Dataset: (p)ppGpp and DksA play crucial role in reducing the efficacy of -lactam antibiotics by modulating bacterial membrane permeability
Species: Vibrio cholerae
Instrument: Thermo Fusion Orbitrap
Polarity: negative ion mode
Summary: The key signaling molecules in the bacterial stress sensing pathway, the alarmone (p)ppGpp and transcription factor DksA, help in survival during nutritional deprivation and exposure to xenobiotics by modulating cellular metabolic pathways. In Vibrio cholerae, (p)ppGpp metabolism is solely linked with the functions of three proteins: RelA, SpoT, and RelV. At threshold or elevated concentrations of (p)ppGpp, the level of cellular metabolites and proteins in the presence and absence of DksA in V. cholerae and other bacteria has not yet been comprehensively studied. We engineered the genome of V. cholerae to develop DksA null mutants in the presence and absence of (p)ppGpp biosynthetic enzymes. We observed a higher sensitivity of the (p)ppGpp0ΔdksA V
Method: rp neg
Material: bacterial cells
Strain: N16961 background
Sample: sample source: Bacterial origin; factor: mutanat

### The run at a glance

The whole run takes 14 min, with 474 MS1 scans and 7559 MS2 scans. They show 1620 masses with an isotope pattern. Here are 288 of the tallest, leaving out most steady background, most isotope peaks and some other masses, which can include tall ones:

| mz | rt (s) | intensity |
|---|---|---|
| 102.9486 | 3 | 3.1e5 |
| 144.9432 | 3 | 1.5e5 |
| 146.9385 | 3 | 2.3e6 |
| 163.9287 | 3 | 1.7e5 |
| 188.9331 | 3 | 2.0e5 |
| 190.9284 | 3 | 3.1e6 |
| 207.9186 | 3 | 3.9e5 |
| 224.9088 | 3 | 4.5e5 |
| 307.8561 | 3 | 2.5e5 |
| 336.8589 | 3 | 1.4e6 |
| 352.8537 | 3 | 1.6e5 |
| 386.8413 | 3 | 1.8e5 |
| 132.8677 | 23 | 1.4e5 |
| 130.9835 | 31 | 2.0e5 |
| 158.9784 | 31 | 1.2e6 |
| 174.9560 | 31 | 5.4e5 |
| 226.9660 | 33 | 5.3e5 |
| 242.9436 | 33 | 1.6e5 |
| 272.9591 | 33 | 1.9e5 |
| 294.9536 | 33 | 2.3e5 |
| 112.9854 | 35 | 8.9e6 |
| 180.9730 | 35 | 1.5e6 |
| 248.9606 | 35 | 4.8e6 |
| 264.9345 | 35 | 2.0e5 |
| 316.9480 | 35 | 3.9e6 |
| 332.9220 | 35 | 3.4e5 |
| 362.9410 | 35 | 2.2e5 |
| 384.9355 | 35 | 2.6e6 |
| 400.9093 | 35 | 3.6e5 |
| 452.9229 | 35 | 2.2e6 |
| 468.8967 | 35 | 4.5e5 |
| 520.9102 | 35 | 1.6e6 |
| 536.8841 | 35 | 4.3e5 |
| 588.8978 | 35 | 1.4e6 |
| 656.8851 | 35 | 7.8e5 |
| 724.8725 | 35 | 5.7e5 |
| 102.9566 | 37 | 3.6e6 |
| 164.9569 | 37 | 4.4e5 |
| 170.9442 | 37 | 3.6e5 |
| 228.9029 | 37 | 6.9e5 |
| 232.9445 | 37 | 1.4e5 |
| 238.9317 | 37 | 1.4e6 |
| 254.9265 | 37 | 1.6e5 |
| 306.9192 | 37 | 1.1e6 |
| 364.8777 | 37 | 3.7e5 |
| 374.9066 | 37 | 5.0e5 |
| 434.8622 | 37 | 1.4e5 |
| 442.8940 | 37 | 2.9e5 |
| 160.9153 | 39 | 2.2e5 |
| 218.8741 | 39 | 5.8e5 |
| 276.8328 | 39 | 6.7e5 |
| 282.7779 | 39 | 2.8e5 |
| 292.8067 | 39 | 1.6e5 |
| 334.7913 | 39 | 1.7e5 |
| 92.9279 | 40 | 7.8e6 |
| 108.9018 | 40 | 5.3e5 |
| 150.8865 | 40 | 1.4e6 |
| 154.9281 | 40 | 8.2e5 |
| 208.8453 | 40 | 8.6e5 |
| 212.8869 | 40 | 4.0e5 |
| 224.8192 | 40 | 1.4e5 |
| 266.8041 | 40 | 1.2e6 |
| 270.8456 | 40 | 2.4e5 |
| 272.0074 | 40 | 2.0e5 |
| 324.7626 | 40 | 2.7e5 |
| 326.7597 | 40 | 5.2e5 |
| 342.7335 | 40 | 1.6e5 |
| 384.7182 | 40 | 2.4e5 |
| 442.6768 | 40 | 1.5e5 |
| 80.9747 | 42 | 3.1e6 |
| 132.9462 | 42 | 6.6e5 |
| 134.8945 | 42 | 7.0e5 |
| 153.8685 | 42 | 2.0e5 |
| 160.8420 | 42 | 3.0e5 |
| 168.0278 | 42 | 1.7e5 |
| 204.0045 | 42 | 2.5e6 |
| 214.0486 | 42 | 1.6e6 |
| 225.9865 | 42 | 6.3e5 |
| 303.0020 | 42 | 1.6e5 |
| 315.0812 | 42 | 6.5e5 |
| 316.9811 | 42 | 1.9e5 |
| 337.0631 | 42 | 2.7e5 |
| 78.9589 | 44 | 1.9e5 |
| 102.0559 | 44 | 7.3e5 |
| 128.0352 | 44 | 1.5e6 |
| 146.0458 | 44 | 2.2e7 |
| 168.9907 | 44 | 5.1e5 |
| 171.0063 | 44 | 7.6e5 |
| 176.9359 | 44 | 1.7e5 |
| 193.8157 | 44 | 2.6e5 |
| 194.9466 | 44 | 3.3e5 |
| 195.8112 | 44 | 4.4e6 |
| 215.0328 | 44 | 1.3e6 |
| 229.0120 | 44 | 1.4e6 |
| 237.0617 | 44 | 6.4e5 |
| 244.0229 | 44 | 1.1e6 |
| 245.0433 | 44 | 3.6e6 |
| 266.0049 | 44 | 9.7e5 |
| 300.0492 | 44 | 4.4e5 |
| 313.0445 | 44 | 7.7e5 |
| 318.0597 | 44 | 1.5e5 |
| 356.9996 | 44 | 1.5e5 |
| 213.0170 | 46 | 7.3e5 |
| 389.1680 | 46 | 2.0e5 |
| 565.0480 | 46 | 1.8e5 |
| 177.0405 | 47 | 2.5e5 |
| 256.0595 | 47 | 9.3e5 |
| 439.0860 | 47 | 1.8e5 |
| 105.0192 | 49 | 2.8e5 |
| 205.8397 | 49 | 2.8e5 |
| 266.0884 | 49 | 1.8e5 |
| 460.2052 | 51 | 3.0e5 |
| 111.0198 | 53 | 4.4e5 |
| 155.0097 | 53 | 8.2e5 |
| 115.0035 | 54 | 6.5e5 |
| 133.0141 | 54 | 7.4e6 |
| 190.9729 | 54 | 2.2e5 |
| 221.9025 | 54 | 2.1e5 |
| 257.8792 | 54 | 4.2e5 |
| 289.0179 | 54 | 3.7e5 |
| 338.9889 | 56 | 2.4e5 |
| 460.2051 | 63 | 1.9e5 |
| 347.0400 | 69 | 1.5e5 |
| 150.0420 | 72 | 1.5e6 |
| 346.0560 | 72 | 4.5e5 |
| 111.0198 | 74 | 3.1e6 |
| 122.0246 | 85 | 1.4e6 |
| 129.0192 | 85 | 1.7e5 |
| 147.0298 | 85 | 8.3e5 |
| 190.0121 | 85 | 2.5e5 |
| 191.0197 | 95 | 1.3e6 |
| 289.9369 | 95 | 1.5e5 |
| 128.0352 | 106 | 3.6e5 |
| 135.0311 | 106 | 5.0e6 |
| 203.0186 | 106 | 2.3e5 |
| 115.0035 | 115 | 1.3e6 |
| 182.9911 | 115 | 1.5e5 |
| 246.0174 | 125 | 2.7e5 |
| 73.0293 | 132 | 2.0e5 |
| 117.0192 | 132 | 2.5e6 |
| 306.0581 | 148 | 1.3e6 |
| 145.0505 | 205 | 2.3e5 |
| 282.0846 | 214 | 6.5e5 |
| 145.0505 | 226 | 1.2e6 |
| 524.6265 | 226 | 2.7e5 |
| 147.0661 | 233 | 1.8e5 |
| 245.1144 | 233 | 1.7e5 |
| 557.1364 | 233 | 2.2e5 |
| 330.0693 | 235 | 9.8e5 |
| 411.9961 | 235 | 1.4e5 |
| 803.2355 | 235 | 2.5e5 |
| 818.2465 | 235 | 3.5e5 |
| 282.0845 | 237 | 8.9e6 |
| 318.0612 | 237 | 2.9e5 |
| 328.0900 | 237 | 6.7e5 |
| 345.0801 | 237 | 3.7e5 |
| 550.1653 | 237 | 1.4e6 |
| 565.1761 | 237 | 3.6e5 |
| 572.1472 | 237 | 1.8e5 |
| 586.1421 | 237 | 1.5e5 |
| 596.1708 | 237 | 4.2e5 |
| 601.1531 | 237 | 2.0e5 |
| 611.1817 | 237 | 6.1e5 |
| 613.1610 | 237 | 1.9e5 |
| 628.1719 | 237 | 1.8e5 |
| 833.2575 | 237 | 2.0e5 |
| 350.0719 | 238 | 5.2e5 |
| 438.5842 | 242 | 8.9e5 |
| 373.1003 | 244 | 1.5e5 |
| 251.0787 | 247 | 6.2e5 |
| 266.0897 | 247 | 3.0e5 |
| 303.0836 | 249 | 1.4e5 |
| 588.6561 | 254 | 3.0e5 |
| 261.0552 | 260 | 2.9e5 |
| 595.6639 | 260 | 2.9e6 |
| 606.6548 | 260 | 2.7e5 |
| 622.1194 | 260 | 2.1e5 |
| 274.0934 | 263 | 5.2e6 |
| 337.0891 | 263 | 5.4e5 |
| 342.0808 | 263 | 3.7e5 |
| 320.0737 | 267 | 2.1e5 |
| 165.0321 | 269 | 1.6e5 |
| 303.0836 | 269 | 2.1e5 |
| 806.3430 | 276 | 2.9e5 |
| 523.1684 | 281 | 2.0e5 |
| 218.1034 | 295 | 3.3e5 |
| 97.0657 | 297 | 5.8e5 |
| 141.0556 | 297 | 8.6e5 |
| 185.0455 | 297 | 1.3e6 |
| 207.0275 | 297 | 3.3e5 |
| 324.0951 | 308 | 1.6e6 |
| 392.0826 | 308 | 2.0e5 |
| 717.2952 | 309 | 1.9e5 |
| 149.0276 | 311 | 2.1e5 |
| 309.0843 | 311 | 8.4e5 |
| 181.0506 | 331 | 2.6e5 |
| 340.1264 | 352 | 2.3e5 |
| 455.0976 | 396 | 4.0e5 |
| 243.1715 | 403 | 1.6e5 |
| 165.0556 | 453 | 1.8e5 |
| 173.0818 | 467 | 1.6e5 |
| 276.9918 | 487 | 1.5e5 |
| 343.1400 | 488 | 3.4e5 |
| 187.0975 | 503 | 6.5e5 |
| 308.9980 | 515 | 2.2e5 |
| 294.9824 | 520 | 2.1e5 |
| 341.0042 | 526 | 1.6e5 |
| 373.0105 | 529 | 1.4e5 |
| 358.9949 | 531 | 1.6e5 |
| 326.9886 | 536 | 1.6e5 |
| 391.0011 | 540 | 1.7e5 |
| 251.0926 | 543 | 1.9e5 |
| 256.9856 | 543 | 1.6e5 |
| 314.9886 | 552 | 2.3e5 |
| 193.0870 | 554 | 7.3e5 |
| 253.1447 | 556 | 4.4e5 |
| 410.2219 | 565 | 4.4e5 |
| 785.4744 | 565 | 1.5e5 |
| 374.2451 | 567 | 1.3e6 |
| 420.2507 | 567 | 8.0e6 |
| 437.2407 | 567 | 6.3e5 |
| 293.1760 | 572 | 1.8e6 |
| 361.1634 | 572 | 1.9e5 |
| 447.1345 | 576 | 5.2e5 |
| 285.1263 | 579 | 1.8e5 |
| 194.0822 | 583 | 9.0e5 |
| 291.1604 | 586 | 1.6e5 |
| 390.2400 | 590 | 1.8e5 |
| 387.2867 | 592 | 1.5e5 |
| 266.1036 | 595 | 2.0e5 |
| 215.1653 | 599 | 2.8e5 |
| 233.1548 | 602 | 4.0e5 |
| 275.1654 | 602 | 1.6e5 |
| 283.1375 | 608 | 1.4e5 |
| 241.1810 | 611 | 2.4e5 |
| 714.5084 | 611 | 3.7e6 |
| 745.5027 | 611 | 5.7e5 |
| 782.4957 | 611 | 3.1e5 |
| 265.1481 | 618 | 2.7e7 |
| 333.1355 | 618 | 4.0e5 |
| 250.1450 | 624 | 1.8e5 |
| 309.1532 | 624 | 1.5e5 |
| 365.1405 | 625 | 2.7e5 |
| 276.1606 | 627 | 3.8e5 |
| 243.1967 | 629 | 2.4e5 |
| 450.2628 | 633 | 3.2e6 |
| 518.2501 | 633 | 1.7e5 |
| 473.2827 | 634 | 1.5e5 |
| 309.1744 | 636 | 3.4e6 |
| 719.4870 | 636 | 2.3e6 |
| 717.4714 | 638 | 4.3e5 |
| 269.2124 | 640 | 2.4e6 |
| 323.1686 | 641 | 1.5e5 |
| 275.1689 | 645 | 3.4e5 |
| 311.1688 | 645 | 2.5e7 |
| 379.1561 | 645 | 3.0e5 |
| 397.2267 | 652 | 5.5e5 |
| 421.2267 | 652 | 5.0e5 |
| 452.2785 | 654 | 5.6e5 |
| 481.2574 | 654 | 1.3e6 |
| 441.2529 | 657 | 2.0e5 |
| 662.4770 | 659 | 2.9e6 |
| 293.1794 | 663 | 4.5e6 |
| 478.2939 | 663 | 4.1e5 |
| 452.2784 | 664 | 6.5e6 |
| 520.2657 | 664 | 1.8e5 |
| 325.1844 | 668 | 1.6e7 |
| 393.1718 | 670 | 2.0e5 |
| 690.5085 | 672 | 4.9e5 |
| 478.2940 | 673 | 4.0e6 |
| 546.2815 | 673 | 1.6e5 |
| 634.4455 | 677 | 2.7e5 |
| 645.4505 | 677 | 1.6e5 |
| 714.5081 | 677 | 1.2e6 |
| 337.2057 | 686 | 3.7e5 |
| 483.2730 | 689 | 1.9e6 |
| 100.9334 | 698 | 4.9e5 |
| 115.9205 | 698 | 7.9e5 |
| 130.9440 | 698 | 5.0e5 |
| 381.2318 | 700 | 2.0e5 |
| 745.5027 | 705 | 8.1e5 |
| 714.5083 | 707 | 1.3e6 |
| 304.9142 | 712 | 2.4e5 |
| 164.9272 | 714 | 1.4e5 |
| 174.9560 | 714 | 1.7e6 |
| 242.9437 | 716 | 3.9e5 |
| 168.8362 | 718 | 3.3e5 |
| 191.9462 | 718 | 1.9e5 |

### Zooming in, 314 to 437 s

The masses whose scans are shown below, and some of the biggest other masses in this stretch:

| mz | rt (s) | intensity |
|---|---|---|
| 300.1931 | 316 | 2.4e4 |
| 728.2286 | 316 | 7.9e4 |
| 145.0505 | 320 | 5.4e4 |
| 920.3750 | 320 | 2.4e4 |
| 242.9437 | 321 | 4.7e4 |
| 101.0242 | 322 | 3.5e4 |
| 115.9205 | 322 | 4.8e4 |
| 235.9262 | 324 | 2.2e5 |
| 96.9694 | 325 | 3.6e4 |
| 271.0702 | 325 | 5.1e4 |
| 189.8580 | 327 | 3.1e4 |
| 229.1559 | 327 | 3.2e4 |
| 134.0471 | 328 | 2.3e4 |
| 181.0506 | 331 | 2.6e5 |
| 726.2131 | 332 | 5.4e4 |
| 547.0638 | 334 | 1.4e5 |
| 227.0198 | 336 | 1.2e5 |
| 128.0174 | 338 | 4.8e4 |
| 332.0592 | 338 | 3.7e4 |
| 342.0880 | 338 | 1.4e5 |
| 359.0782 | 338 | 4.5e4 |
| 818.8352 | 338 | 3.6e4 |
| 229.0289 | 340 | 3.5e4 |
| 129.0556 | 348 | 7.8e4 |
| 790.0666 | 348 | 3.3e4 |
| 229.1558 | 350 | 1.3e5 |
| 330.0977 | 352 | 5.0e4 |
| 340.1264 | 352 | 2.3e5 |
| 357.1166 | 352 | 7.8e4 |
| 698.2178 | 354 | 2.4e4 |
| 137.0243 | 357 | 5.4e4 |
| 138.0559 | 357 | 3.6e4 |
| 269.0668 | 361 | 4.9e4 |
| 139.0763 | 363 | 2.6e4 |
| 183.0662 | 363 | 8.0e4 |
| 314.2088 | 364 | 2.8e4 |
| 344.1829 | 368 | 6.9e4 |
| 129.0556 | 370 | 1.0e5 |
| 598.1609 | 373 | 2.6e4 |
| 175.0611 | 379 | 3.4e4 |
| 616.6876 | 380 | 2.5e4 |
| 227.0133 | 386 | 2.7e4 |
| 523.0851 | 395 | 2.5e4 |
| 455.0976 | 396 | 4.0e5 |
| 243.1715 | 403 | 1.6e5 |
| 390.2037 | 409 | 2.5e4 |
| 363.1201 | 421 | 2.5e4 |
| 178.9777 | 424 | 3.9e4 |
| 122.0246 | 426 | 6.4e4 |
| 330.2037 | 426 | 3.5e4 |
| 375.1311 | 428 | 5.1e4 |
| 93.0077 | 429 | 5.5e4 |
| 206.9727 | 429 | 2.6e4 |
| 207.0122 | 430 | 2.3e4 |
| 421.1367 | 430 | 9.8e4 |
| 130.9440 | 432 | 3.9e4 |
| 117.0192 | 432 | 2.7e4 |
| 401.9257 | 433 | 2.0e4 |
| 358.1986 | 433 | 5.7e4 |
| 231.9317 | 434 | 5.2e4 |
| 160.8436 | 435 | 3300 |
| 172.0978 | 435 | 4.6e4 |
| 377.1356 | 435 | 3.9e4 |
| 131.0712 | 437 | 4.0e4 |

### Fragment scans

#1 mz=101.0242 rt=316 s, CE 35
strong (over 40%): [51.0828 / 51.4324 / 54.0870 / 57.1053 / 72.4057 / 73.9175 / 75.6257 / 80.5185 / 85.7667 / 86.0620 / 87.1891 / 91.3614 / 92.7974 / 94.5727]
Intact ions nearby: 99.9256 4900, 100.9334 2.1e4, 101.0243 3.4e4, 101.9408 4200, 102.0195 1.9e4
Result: Ion formula C4H5O3-; adduct and structure open. May be an in-source fragment. Some main peaks are unassigned, so the spectrum may be mixed.

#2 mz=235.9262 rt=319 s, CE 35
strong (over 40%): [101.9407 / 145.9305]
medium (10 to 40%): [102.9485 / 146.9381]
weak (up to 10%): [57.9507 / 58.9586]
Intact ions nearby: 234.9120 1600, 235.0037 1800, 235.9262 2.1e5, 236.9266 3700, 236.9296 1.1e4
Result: Reads as inorganic or metal-containing ion.

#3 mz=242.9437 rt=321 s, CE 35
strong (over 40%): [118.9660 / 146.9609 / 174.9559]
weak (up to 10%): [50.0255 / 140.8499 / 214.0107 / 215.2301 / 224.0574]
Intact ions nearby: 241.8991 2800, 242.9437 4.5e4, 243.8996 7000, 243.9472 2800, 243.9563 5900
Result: Reads as inorganic or metal-containing ion. A better scan would help confirm this.

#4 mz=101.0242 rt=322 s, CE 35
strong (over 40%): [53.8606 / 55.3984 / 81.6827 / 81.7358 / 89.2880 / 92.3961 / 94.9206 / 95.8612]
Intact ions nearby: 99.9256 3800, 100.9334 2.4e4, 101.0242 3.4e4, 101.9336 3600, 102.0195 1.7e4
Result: Best ion formula, uncertain: C4H5O3-. May be an in-source fragment. Some main peaks are unassigned, so the spectrum may be mixed.

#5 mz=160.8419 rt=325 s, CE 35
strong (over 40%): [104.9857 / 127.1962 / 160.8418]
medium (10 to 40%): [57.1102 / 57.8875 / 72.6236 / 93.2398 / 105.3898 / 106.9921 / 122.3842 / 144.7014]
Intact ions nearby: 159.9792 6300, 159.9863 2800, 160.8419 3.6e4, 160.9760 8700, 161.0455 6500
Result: Reads as inorganic or metal-containing ion. A better scan would help confirm this.

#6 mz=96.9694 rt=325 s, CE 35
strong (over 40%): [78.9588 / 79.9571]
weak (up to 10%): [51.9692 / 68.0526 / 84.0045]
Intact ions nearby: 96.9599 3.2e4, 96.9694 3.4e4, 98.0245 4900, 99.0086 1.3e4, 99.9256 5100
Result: Reads as inorganic or metal-containing ion.

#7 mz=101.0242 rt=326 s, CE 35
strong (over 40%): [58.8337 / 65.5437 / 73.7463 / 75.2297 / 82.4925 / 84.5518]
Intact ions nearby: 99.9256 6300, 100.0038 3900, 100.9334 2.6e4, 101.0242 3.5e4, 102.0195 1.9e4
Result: Ion formula C4H5O3-; adduct and structure open. May be an in-source fragment. Some main peaks are unassigned, so the spectrum may be mixed.

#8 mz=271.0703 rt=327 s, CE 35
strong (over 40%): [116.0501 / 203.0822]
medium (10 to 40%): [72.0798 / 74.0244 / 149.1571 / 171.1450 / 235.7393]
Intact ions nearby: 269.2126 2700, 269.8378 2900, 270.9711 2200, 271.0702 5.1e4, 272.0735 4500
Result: Likely formula C11H12N2O2 ([M-H+HCOONa]-, ion C12H12N2NaO4-). This ion alone may not settle the call.
Fragment ions:
  74.0244: C2H4NO2-
  116.0501: C8H6N-
  203.0822: C11H11N2O2- loss of CHNaO2

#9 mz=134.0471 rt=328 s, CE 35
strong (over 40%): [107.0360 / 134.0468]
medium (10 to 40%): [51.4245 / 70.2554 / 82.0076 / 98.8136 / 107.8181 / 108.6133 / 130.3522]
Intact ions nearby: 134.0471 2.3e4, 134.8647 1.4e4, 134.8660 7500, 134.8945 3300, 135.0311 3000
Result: Best ion formula, uncertain: C5H4N5-. A better scan would help confirm this. Some main peaks are unassigned, so the spectrum may be mixed.

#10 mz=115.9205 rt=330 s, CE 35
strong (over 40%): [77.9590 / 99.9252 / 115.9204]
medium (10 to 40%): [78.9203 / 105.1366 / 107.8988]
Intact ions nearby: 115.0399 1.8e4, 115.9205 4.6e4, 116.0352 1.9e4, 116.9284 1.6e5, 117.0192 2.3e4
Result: Reads as inorganic or metal-containing ion.

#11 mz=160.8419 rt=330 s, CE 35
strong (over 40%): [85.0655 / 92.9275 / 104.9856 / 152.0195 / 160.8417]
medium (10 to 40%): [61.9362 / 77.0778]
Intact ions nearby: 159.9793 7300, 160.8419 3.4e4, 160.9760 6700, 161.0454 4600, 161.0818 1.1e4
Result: Reads as inorganic or metal-containing ion. A better scan would help confirm this.

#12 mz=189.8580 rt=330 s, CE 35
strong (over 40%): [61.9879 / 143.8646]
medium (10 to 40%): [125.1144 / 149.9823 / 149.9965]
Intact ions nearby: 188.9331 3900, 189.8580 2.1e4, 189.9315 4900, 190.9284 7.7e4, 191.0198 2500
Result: Reads as inorganic or metal-containing ion. A better scan would help confirm this.

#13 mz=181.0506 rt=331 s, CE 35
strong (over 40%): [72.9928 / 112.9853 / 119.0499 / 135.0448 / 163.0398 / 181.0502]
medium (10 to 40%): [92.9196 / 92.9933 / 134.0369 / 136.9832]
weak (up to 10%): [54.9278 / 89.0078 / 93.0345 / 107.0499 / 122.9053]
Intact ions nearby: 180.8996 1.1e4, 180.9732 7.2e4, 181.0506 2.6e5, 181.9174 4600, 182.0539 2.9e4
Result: Ion formula C9H9O4-; adduct and structure open.
Fragment ions:
  72.9928: C2HO3-
  93.0345: C6H5O- loss of C3H4O3
  107.0499: C7H7O- loss of C2H2O3
  119.0499: C8H7O- loss of CH2O3
  134.0369: C8H6O2-•
  135.0448: C8H7O2- loss of CH2O2
  163.0398: C9H7O3- loss of H2O
  181.0502: C9H9O4- precursor

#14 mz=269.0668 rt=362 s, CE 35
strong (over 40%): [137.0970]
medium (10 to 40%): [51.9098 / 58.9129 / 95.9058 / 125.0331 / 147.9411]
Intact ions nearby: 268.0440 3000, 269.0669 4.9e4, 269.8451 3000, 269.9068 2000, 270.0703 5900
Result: Candidate ion formulas, none certain: C12H13O7- 0.55. The first would be C12H14O7 as [M-H]-. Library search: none.

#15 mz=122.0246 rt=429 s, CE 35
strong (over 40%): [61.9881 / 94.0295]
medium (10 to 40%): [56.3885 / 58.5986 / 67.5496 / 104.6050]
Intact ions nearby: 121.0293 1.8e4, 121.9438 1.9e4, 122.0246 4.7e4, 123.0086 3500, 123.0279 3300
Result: Best ion formula, uncertain: C6H4NO2-. Some main peaks are unassigned, so the spectrum may be mixed.

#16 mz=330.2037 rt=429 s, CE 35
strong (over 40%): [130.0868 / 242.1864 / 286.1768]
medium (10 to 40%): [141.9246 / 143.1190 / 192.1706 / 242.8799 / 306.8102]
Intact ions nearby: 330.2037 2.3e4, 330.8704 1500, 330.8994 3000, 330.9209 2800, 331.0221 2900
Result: Likely formula C15H29N3O5 ([M-H]-, ion C15H28N3O5-).
Fragment ions:
  130.0868: C6H12NO2-
  143.1190: C7H15N2O-
  192.1706: C8H22N3O2-
  242.1864: C12H24N3O2- loss of C3H4O3
  286.1768: C13H24N3O4- loss of C2H4O
Chance of each structure for C15H29N3O5 [M-H]-:
  Val-Thr-Ile, CCC(C)C(NC(=O)C(NC(=O)C(N)C(C)C)C(C)O)C(=O)O: 0.24
  Val-Thr-Leu, CC(C)CC(NC(=O)C(NC(=O)C(N)C(C)C)C(C)O)C(=O)O: 0.08
  Thr-Val-Leu, CC(C)CC(NC(=O)C(NC(=O)C(N)C(C)O)C(C)C)C(=O)O: 0.06
  none of these: 0.62

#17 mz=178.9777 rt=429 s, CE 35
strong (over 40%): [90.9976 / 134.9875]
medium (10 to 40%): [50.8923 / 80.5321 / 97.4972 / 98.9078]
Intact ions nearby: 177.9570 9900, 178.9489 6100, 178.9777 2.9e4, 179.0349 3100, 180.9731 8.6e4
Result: Reads as inorganic or metal-containing ion. A better scan would help confirm this.

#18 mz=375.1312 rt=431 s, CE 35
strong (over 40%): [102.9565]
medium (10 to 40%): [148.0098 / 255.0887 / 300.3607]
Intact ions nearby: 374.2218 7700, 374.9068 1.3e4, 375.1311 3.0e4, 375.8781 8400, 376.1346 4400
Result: Best ion formula, uncertain: C17H19N4O6-. Some main peaks are unassigned, so the spectrum may be mixed.

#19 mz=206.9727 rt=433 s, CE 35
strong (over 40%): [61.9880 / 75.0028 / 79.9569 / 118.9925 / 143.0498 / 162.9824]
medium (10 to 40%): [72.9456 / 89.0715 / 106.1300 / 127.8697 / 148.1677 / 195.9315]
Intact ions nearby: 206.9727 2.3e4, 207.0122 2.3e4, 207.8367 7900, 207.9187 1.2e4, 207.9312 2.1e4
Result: Reads as inorganic or metal-containing ion. A better scan would help confirm this. The spectrum may be mixed.

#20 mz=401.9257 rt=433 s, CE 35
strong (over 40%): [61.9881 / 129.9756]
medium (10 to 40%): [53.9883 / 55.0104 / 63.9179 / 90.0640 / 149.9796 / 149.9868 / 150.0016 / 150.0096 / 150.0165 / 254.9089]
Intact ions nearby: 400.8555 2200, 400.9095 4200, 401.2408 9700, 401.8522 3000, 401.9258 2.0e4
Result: Reads as salt cluster ion (C5H5NO13Na5-).

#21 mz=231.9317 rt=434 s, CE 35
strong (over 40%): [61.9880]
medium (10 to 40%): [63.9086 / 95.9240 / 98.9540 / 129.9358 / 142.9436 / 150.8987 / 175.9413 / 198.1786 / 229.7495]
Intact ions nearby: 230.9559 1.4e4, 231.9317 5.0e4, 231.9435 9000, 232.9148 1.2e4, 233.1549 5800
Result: Reads as inorganic or metal-containing ion.

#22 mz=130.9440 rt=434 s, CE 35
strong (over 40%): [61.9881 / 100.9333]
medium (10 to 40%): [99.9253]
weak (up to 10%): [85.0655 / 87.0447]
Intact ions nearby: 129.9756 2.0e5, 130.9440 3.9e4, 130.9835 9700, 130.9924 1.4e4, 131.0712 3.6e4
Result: Reads as inorganic or metal-containing ion. The spectrum may be mixed.

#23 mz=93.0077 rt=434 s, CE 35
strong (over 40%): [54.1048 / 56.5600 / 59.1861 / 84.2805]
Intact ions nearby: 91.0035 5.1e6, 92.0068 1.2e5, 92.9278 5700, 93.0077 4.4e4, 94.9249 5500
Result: Reads as inorganic or metal-containing ion. A better scan would help confirm this.

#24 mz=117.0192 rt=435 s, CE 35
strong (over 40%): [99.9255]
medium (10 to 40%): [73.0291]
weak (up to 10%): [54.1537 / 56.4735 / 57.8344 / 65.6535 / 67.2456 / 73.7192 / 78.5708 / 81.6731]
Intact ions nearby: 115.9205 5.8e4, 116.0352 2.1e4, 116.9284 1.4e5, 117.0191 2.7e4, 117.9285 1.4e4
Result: Ion formula C4H5O4-; adduct and structure open. Some main peaks are unassigned, so the spectrum may be mixed. The spectrum may be mixed.

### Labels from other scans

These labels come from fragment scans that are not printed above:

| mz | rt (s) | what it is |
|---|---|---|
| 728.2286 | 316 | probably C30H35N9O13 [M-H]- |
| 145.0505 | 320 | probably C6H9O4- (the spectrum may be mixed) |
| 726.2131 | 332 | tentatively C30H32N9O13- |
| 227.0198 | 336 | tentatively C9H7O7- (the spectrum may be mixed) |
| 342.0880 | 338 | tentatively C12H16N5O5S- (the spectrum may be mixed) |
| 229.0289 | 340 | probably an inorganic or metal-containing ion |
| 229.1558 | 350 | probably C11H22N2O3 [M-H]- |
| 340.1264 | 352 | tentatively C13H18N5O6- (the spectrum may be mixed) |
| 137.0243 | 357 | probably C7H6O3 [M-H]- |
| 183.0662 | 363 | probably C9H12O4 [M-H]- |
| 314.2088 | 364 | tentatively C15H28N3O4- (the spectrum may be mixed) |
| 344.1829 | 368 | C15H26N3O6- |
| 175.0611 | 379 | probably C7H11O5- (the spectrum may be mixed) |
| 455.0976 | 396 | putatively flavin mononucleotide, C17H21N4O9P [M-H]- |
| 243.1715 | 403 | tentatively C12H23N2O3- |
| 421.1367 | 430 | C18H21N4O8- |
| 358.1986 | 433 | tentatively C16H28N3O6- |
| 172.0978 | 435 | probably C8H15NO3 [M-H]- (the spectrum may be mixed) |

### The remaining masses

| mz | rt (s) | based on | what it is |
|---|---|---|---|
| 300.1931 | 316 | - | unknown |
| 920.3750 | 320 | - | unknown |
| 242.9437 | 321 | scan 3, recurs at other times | probably an inorganic or metal-containing ion (perhaps background, or a peak's tail) |
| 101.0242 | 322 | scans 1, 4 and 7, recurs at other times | probably C4H5O3- (the spectrum may be mixed) (perhaps background, or a peak's tail) |
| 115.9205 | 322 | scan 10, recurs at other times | probably an inorganic or metal-containing ion (perhaps background, or a peak's tail) |
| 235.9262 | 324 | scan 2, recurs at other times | probably an inorganic or metal-containing ion (perhaps background, or a peak's tail) |
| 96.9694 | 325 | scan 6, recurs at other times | probably an inorganic or metal-containing ion (perhaps background, or a peak's tail) |
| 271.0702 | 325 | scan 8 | probably C11H12N2O2 [M-H+HCOONa]- |
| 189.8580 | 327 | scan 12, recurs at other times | probably an inorganic or metal-containing ion (perhaps background, or a peak's tail) |
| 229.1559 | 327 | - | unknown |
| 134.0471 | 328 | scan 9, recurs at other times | tentatively C5H4N5- (the spectrum may be mixed) (perhaps background, or a peak's tail) |
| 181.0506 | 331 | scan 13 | C9H9O4- |
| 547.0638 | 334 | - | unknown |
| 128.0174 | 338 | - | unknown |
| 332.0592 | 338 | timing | probably [M+Cl]- of the molecule that gives 342.0880 (tentatively C11H15N5O3S) |
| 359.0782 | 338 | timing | probably [M+NO3]- of the molecule that gives 342.0880 (tentatively C11H15N5O3S) |
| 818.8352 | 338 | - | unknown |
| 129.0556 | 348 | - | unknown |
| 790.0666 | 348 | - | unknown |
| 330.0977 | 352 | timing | probably [M+Cl]- of the molecule that gives 340.1264 (tentatively C12H17N5O4) |
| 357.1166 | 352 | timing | probably [M+NO3]- of the molecule that gives 340.1264 (tentatively C12H17N5O4) |
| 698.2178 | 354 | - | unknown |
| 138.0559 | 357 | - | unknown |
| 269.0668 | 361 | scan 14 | unknown |
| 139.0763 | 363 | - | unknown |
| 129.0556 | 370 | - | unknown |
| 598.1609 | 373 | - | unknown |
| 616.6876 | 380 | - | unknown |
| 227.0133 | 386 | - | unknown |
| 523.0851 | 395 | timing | probably [M-H+HCOONa]- of the molecule that gives 455.0976 (putatively flavin mononucleotide) |
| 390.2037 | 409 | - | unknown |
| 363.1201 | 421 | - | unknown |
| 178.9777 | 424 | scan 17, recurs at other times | probably an inorganic or metal-containing ion (perhaps background, or a peak's tail) |
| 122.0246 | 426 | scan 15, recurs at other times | tentatively C6H4NO2- (the spectrum may be mixed) (perhaps background, or a peak's tail) |
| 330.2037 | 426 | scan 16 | probably C15H29N3O5 [M-H]- |
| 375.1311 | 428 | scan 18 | tentatively C17H19N4O6- (the spectrum may be mixed) |
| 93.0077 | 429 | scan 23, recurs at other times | probably an inorganic or metal-containing ion (perhaps background, or a peak's tail) |
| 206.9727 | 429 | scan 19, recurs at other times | probably an inorganic or metal-containing ion (perhaps background, or a peak's tail) |
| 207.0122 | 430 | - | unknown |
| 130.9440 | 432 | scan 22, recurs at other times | probably an inorganic or metal-containing ion (perhaps background, or a peak's tail) |
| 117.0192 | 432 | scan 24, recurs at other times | probably C4H5O4- (the spectrum may be mixed) (perhaps background, or a peak's tail) |
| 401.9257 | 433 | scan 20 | probably a salt cluster ion |
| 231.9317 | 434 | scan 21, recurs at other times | probably an inorganic or metal-containing ion (perhaps background, or a peak's tail) |
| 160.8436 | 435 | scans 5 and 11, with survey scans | probably an isotope peak of 158.8466 |
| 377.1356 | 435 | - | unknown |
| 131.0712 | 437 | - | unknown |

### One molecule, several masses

- At 338 s, 3 masses probably come from one molecule, C11H15N5O3S: 342.0880 [M+HCOO]-, 332.0592 [M+Cl]- and 359.0782 [M+NO3]-.
- At 352 s, 3 masses probably come from one molecule, C12H17N5O4: 340.1264 [M+HCOO]-, 330.0977 [M+Cl]- and 357.1166 [M+NO3]-.
- At 396 s, 2 masses probably come from one molecule, putatively flavin mononucleotide (C17H21N4O9P): 455.0976 [M-H]- and 523.0851 [M-H+HCOONa]-.